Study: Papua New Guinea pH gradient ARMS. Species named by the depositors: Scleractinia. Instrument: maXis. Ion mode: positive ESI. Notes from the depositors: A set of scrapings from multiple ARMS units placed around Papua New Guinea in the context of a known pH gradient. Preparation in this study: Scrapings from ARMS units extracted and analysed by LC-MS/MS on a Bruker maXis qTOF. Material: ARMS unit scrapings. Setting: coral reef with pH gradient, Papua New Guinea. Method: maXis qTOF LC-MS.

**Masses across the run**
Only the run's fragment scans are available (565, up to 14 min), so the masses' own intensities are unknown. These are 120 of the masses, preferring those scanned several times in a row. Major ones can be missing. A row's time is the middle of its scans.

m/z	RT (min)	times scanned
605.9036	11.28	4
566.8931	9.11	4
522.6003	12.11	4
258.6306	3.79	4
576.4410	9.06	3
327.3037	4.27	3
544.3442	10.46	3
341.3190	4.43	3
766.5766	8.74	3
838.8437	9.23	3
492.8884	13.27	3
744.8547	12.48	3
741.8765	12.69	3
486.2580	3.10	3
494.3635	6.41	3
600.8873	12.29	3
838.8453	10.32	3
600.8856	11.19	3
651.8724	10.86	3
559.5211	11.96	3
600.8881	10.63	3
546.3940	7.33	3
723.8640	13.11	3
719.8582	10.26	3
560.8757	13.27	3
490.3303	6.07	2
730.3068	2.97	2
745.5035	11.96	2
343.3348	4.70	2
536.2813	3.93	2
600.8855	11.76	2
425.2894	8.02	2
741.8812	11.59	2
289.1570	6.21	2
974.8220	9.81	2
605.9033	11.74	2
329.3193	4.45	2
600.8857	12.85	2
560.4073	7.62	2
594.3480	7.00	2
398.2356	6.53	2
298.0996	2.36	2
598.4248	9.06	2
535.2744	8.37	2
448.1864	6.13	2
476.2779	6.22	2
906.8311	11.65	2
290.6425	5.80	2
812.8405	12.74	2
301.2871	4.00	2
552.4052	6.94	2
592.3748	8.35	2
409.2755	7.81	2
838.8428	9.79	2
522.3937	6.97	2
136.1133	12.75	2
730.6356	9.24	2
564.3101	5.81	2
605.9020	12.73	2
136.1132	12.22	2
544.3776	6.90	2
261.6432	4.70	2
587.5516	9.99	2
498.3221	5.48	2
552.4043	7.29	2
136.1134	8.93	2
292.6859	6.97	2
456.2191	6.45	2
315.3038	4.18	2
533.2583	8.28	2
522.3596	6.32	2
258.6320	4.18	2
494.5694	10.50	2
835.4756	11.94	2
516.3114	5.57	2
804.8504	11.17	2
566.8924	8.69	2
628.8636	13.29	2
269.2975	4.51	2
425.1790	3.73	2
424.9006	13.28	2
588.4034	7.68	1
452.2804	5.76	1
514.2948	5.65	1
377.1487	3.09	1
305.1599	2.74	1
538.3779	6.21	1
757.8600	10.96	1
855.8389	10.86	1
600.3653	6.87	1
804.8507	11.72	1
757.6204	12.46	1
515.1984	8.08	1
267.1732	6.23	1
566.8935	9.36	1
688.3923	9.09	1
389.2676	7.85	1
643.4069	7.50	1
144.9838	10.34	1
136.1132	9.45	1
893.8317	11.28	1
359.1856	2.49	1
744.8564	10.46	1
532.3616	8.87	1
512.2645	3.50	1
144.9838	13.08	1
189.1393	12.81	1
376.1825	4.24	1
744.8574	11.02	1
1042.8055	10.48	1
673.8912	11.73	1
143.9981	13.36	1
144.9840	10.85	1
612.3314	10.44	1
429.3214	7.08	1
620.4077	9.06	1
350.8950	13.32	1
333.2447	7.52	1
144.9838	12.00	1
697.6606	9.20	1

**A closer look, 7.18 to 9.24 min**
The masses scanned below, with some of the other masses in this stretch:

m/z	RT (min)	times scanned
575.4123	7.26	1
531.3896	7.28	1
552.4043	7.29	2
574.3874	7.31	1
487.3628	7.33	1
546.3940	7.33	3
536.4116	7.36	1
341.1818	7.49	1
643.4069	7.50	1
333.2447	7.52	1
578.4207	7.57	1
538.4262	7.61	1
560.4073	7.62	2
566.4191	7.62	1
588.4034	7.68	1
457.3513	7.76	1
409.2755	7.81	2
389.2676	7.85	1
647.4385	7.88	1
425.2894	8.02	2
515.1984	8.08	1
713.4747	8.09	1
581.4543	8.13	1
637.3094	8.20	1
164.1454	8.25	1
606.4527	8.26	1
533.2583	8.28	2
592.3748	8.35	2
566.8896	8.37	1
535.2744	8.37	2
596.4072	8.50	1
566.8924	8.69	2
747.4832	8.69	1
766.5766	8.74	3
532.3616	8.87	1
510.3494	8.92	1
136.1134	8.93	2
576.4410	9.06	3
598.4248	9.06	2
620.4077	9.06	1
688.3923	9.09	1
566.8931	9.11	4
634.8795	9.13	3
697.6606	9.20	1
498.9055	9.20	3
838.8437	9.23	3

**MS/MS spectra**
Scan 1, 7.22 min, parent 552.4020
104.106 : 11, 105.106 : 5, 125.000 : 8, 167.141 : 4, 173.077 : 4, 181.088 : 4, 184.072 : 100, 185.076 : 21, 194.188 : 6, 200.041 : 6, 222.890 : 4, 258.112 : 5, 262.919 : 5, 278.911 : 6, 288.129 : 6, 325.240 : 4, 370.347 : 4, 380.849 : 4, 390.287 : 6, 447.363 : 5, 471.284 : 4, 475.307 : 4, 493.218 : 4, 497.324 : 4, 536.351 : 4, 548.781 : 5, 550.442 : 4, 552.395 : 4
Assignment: A weak lead: LPC 20:0 or its isomer PC O-20:0, C28H58NO7P, [M+H]+.
Fragment ions:
  552.395 C28H59NO7P+ precursor
  370.347 C26H44N+
  194.188 C13H24N+
  184.072 C5H15NO4P+
  125.000 C2H6O4P+
  104.106 C5H14NO+

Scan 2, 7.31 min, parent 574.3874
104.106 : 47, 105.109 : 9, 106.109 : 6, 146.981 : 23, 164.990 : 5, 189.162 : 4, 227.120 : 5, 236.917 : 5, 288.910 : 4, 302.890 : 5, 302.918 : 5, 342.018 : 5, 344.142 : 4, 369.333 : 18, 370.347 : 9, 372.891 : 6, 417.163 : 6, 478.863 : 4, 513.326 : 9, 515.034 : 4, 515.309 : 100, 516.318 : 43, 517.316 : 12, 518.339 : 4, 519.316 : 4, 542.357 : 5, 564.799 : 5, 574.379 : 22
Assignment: Elutes with scan 1, and together they fit one molecule, C28H58NO7P, as [M+H]+ there and [M+Na]+ here. That would make the ion C28H58NNaO7P+.
Fragment ions:
  574.379 C28H58NNaO7P+ precursor
  542.357 C27H54NNaO6P+ (CH4O lost)
  515.309 C25H49NaO7P+ (C3H9N lost)
  513.326 C26H51NaO6P+ (C2H7NO lost)
  369.333 C23H45O3+
  146.981 C2H5NaO4P+
  104.106 C5H14NO+

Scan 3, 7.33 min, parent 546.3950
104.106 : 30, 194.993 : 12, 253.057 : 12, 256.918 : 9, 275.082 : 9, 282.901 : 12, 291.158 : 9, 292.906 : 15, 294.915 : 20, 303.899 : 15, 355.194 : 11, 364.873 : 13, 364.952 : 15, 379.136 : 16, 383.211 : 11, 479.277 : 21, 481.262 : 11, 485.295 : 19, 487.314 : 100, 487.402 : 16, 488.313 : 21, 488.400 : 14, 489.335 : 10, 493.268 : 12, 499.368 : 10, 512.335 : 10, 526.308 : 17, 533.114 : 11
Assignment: Best ion formula, uncertain: C27H58NNaO6P+. A better scan would help confirm this.

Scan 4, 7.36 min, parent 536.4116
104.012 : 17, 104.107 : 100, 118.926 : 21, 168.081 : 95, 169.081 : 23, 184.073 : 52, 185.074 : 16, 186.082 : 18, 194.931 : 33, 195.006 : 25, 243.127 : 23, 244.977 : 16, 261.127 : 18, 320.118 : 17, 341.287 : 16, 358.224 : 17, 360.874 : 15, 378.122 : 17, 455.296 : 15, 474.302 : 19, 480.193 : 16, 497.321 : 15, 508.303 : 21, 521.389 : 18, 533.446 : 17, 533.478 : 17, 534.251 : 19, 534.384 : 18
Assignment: Best ion formula, uncertain: C28H59NO6P+. A better scan would help confirm this.

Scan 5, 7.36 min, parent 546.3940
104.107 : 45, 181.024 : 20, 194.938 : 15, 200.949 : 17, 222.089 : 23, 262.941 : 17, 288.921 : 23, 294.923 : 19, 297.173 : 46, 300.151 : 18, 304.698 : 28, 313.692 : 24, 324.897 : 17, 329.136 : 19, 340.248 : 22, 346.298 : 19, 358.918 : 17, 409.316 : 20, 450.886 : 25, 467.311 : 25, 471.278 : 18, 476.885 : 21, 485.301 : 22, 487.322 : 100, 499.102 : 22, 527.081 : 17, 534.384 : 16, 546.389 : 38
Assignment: Best ion formula, uncertain: C27H58NNaO6P+. A better scan would help confirm this. Some main peaks are unassigned, so the spectrum may be mixed.

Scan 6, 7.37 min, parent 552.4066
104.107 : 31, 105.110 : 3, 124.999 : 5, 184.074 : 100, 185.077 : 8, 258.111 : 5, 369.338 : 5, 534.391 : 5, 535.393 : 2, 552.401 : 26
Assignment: Ion C28H59NO7P+, likely [M+H]+ of C28H58NO7P; structure open. Likely class: Glycerophospholipids.
Fragment ions:
  552.401 C28H59NO7P+ precursor
  534.391 C28H57NO6P+ (H2O lost)
  124.999 C2H6O4P+
  104.107 C5H14NO+

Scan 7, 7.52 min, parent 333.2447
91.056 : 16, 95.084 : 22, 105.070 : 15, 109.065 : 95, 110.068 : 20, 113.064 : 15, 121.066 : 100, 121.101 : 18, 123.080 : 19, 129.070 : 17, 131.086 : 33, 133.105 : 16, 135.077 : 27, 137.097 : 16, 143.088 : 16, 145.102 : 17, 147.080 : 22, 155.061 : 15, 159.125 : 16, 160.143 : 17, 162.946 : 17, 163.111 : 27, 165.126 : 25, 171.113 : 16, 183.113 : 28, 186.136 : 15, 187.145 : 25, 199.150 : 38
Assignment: Best ion formula, uncertain: C21H33O3+.
Chance of each structure for C21H32O3 [M+H]+:
  CC(O)C1CCC2C3CCC4=CC(=O)CCC4(C)C3C(O)CC12C, p=5%
  CC(O)C1(O)CCC2C3CCC4=CC(=O)CCC4(C)C3CCC21C, p=4%
  CC1CC2(C)C(=CC1=O)CCC1C2C(O)CC2(C)C1CCC2(C)O, p=3%
  COCC12CCC(=O)C=C1CCC1C2CCC2(C)C1CCC2(C)O, p=3%
  none of these, p=85%
Fragment ions:
  199.150 C15H19+ (C6H14O3 lost)
  165.126 C11H17O+ (C10H16O2 lost)
  163.111 C11H15O+ (C10H18O2 lost)
  147.080 C10H11O+ (C11H22O2 lost)
  145.102 C11H13+ (C10H20O3 lost)
  137.097 C9H13O+ (C12H20O2 lost)
  131.086 C10H11+
  129.070 C10H9+
  123.080 C8H11O+
  121.101 C9H13+
  121.066 C8H9O+
  109.065 C7H9O+
  105.070 C8H9+
  95.084 C7H11+
  91.056 C7H7+

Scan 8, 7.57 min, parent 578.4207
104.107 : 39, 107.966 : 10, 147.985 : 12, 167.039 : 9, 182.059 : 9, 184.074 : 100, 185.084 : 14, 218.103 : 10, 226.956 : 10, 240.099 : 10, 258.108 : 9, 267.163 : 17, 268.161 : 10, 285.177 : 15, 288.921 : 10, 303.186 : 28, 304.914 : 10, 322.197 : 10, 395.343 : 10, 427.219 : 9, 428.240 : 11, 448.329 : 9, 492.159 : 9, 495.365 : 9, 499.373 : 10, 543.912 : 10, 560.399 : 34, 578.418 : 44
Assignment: Probably LPC 22:1, C30H60NO7P, as [M+H]+.
Fragment ions:
  578.418 C30H61NO7P+ precursor
  499.373 C25H56O7P+ (C5H5N lost)
  258.108 C8H21NO6P+
  104.107 C5H14NO+

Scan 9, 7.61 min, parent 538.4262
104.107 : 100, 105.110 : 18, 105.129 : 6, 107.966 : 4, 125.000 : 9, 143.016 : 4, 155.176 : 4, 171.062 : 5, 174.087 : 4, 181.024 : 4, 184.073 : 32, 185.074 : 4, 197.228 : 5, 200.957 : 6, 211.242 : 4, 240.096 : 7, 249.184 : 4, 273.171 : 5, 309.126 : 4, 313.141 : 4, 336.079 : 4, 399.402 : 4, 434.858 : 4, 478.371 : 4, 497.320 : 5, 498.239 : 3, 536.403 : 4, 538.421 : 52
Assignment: A weak lead: LPC O-20:0, C28H60NO6P, [M+H]+.
Fragment ions:
  538.421 C28H61NO6P+ precursor
  249.184 C16H25O2+
  240.096 C8H19NO5P+
  184.073 C5H15NO4P+
  125.000 C2H6O4P+
  104.107 C5H14NO+

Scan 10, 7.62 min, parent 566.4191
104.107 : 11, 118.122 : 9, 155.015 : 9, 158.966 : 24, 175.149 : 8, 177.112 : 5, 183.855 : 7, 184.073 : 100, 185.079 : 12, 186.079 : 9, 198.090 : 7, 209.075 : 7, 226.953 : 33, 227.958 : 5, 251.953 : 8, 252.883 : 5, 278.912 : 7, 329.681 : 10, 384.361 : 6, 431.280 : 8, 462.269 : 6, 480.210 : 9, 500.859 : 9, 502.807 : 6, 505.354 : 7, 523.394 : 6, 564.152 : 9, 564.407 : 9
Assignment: A weak lead: LPC 21:0 or its isomer PC O-21:0, C29H60NO7P, [M+H]+.
Fragment ions:
  384.361 C27H46N+
  175.149 C13H19+
  118.122 C6H16NO+
  104.107 C5H14NO+

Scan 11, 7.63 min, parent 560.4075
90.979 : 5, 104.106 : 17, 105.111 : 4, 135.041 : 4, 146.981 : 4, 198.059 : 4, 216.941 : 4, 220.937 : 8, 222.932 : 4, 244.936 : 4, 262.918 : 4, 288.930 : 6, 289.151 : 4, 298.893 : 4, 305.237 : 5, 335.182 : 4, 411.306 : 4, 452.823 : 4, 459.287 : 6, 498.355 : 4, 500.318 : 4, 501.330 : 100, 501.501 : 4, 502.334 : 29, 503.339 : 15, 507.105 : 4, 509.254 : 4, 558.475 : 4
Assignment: Comes out with scan 9, and together they fit one molecule, C28H60NO6P, as [M+H]+ there and [M+Na]+ here. Probably LPC O-20:0, C28H60NO6P, as [M+Na]+. A better scan would help confirm this.
Fragment ions:
  501.330 C25H51NaO6P+ (C3H9N lost)
  459.287 C22H45NaO6P+ (C6H15N lost)
  104.106 C5H14NO+

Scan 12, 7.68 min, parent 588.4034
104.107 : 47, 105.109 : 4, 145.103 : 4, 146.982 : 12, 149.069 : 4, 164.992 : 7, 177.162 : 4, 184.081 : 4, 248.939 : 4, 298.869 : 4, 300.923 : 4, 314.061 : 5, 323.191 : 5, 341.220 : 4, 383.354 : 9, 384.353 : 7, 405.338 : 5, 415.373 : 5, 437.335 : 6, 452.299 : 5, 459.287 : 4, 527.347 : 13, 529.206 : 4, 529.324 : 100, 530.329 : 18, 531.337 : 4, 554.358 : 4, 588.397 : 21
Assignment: Appears at about the same time as scan 10, and together they fit one molecule, C29H60NO7P, as [M+H]+ there and [M+Na]+ here. A weak lead: LPC 21:0, C29H60NO7P, [M+Na]+.
Fragment ions:
  588.397 C29H60NNaO7P+ precursor
  529.324 C26H51NaO7P+ (C3H9N lost)
  527.347 C27H53NaO6P+ (C2H7NO lost)
  405.338 C26H45O3+
  341.220 C17H35NaO3P+
  104.107 C5H14NO+

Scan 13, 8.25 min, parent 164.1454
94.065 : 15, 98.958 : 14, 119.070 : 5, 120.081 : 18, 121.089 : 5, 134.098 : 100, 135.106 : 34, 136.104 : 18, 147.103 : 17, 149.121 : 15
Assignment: Ion C11H18N+, likely [M+H]+ of C11H17N; structure open. Some main peaks are unassigned, so the spectrum may be mixed.

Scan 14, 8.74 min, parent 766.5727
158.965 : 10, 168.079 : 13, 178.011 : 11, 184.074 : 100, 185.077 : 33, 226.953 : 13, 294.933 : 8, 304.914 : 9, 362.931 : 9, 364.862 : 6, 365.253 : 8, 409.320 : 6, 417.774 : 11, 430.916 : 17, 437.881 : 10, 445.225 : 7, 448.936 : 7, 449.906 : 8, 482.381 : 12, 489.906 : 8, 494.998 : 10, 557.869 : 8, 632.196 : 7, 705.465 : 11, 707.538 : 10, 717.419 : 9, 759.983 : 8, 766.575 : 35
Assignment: Best ion formula, uncertain: C44H81NO7P+. Likely class: Glycerophospholipids.
Fragment ions:
  766.575 C44H81NO7P+ precursor
  707.538 C42H76O6P+ (C2H5NO lost)

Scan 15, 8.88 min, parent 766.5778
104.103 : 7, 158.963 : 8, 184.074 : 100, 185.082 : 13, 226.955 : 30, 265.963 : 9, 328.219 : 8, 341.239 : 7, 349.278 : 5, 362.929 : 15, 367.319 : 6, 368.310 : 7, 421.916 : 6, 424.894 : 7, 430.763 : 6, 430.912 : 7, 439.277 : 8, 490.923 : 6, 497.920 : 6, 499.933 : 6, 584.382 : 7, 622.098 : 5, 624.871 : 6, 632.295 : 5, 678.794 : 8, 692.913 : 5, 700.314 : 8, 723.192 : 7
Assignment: Best ion formula, uncertain: C44H81NO7P+.
Fragment ions:
  439.277 C21H44O7P+
  367.319 C23H43O3+
  185.082 C9H13O4+

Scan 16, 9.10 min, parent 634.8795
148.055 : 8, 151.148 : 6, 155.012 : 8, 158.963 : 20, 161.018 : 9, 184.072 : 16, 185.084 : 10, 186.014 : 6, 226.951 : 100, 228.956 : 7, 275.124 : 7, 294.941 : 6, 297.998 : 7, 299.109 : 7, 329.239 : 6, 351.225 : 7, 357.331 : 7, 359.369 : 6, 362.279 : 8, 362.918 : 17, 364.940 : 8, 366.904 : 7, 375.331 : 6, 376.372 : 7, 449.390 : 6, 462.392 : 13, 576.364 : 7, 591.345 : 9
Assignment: Reads as salt cluster ion. A better scan would help confirm this.

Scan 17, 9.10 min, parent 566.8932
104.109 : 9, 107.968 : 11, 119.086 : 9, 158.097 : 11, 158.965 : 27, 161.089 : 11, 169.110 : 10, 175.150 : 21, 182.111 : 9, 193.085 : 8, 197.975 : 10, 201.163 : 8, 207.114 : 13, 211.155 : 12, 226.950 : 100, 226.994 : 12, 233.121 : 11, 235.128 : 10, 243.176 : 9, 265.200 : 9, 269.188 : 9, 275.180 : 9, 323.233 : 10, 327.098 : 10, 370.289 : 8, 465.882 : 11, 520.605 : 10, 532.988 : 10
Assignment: Reads as salt cluster ion. A better scan would help confirm this.

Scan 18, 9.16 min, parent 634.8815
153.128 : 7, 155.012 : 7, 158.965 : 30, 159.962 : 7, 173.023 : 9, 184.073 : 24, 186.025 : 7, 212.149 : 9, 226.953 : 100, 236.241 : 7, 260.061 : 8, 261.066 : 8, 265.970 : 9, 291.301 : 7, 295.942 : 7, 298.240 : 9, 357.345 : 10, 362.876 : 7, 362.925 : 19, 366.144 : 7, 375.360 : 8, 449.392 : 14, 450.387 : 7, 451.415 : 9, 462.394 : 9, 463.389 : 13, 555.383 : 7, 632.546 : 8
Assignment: Reads as inorganic or metal-containing ion. A better scan would help confirm this.

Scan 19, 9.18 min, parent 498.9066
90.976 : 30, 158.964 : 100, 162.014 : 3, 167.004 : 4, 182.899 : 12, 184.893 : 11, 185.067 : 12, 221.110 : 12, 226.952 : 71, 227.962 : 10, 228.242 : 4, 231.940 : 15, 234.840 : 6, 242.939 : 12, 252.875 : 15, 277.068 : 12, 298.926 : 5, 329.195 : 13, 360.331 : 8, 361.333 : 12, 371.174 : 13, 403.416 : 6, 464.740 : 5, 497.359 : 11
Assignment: Reads as inorganic or metal-containing ion. A better scan would help confirm this.

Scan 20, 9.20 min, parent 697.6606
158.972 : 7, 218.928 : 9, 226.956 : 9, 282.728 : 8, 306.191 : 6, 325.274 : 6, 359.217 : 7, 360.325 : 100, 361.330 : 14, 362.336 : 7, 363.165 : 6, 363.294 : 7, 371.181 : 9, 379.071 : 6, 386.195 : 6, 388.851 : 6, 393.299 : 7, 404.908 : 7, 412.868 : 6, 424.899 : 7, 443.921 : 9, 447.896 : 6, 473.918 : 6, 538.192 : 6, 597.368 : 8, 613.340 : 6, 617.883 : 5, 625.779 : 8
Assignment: A weak lead: FA 22:1 amide, C22H43NO, [2M+Na]+. Another ion of the same compound would help confirm this.
Fragment ions:
  363.294 C20H40N2NaO2+
  362.336 C22H45NNaO+

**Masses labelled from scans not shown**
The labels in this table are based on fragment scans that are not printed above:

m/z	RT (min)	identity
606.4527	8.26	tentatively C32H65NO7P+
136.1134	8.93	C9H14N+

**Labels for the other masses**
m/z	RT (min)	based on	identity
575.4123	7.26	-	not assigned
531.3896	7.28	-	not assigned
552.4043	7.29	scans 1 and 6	tentatively LPC 20:0 or its isomer PC O-20:0, C28H58NO7P [M+H]+
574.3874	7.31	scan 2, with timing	probably [M+Na]+ of the molecule that gives 552.4043 (tentatively LPC 20:0 or its isomer PC O-20:0)
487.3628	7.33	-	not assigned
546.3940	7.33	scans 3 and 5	tentatively C27H58NNaO6P+
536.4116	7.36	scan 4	tentatively C28H59NO6P+
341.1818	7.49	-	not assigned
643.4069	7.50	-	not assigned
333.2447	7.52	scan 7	tentatively C21H33O3+
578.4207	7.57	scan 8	likely LPC 22:1, C30H60NO7P [M+H]+
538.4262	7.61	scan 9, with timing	probably [M+H]+ of the molecule that gives 560.4073 (likely LPC O-20:0)
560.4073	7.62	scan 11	likely LPC O-20:0, C28H60NO6P [M+Na]+
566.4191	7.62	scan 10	tentatively LPC 21:0 or its isomer PC O-21:0, C29H60NO7P [M+H]+
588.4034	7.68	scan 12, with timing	probably [M+Na]+ of the molecule that gives 566.4191 (tentatively LPC 21:0 or its isomer PC O-21:0)
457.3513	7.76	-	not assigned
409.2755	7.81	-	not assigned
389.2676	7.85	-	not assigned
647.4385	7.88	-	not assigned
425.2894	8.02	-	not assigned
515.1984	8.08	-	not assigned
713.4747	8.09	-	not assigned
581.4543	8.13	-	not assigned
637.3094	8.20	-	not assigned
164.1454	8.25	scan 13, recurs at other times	probably C11H17N [M+H]+ (the spectrum may be mixed) (perhaps background, or a peak's tail)
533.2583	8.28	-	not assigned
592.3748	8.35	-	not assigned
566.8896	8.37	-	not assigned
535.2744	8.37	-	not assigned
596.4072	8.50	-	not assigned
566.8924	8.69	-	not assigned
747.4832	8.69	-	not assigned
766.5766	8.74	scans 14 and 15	tentatively C44H81NO7P+
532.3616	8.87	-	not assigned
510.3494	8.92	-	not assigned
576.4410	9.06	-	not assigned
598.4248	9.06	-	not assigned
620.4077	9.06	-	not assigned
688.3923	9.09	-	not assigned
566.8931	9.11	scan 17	probably a salt cluster ion
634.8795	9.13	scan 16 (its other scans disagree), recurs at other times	probably a salt cluster ion (perhaps background, or a peak's tail)
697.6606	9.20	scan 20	tentatively FA 22:1 amide, C22H43NO [2M+Na]+, usually a lab contaminant
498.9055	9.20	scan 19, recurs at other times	probably an inorganic or metal-containing ion (perhaps background, or a peak's tail)
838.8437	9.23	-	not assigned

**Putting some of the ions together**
- At 7.29 min, 2 masses probably come from one molecule, tentatively LPC 20:0 or its isomer PC O-20:0 (C28H58NO7P): 552.4043 [M+H]+ and 574.3874 [M+Na]+.
- At 7.62 min, 2 masses probably come from one molecule, likely LPC O-20:0 (C28H60NO6P): 560.4073 [M+Na]+ and 538.4262 [M+H]+.
- At 7.62 min, 2 masses probably come from one molecule, tentatively LPC 21:0 or its isomer PC O-21:0 (C29H60NO7P): 566.4191 [M+H]+ and 588.4034 [M+Na]+.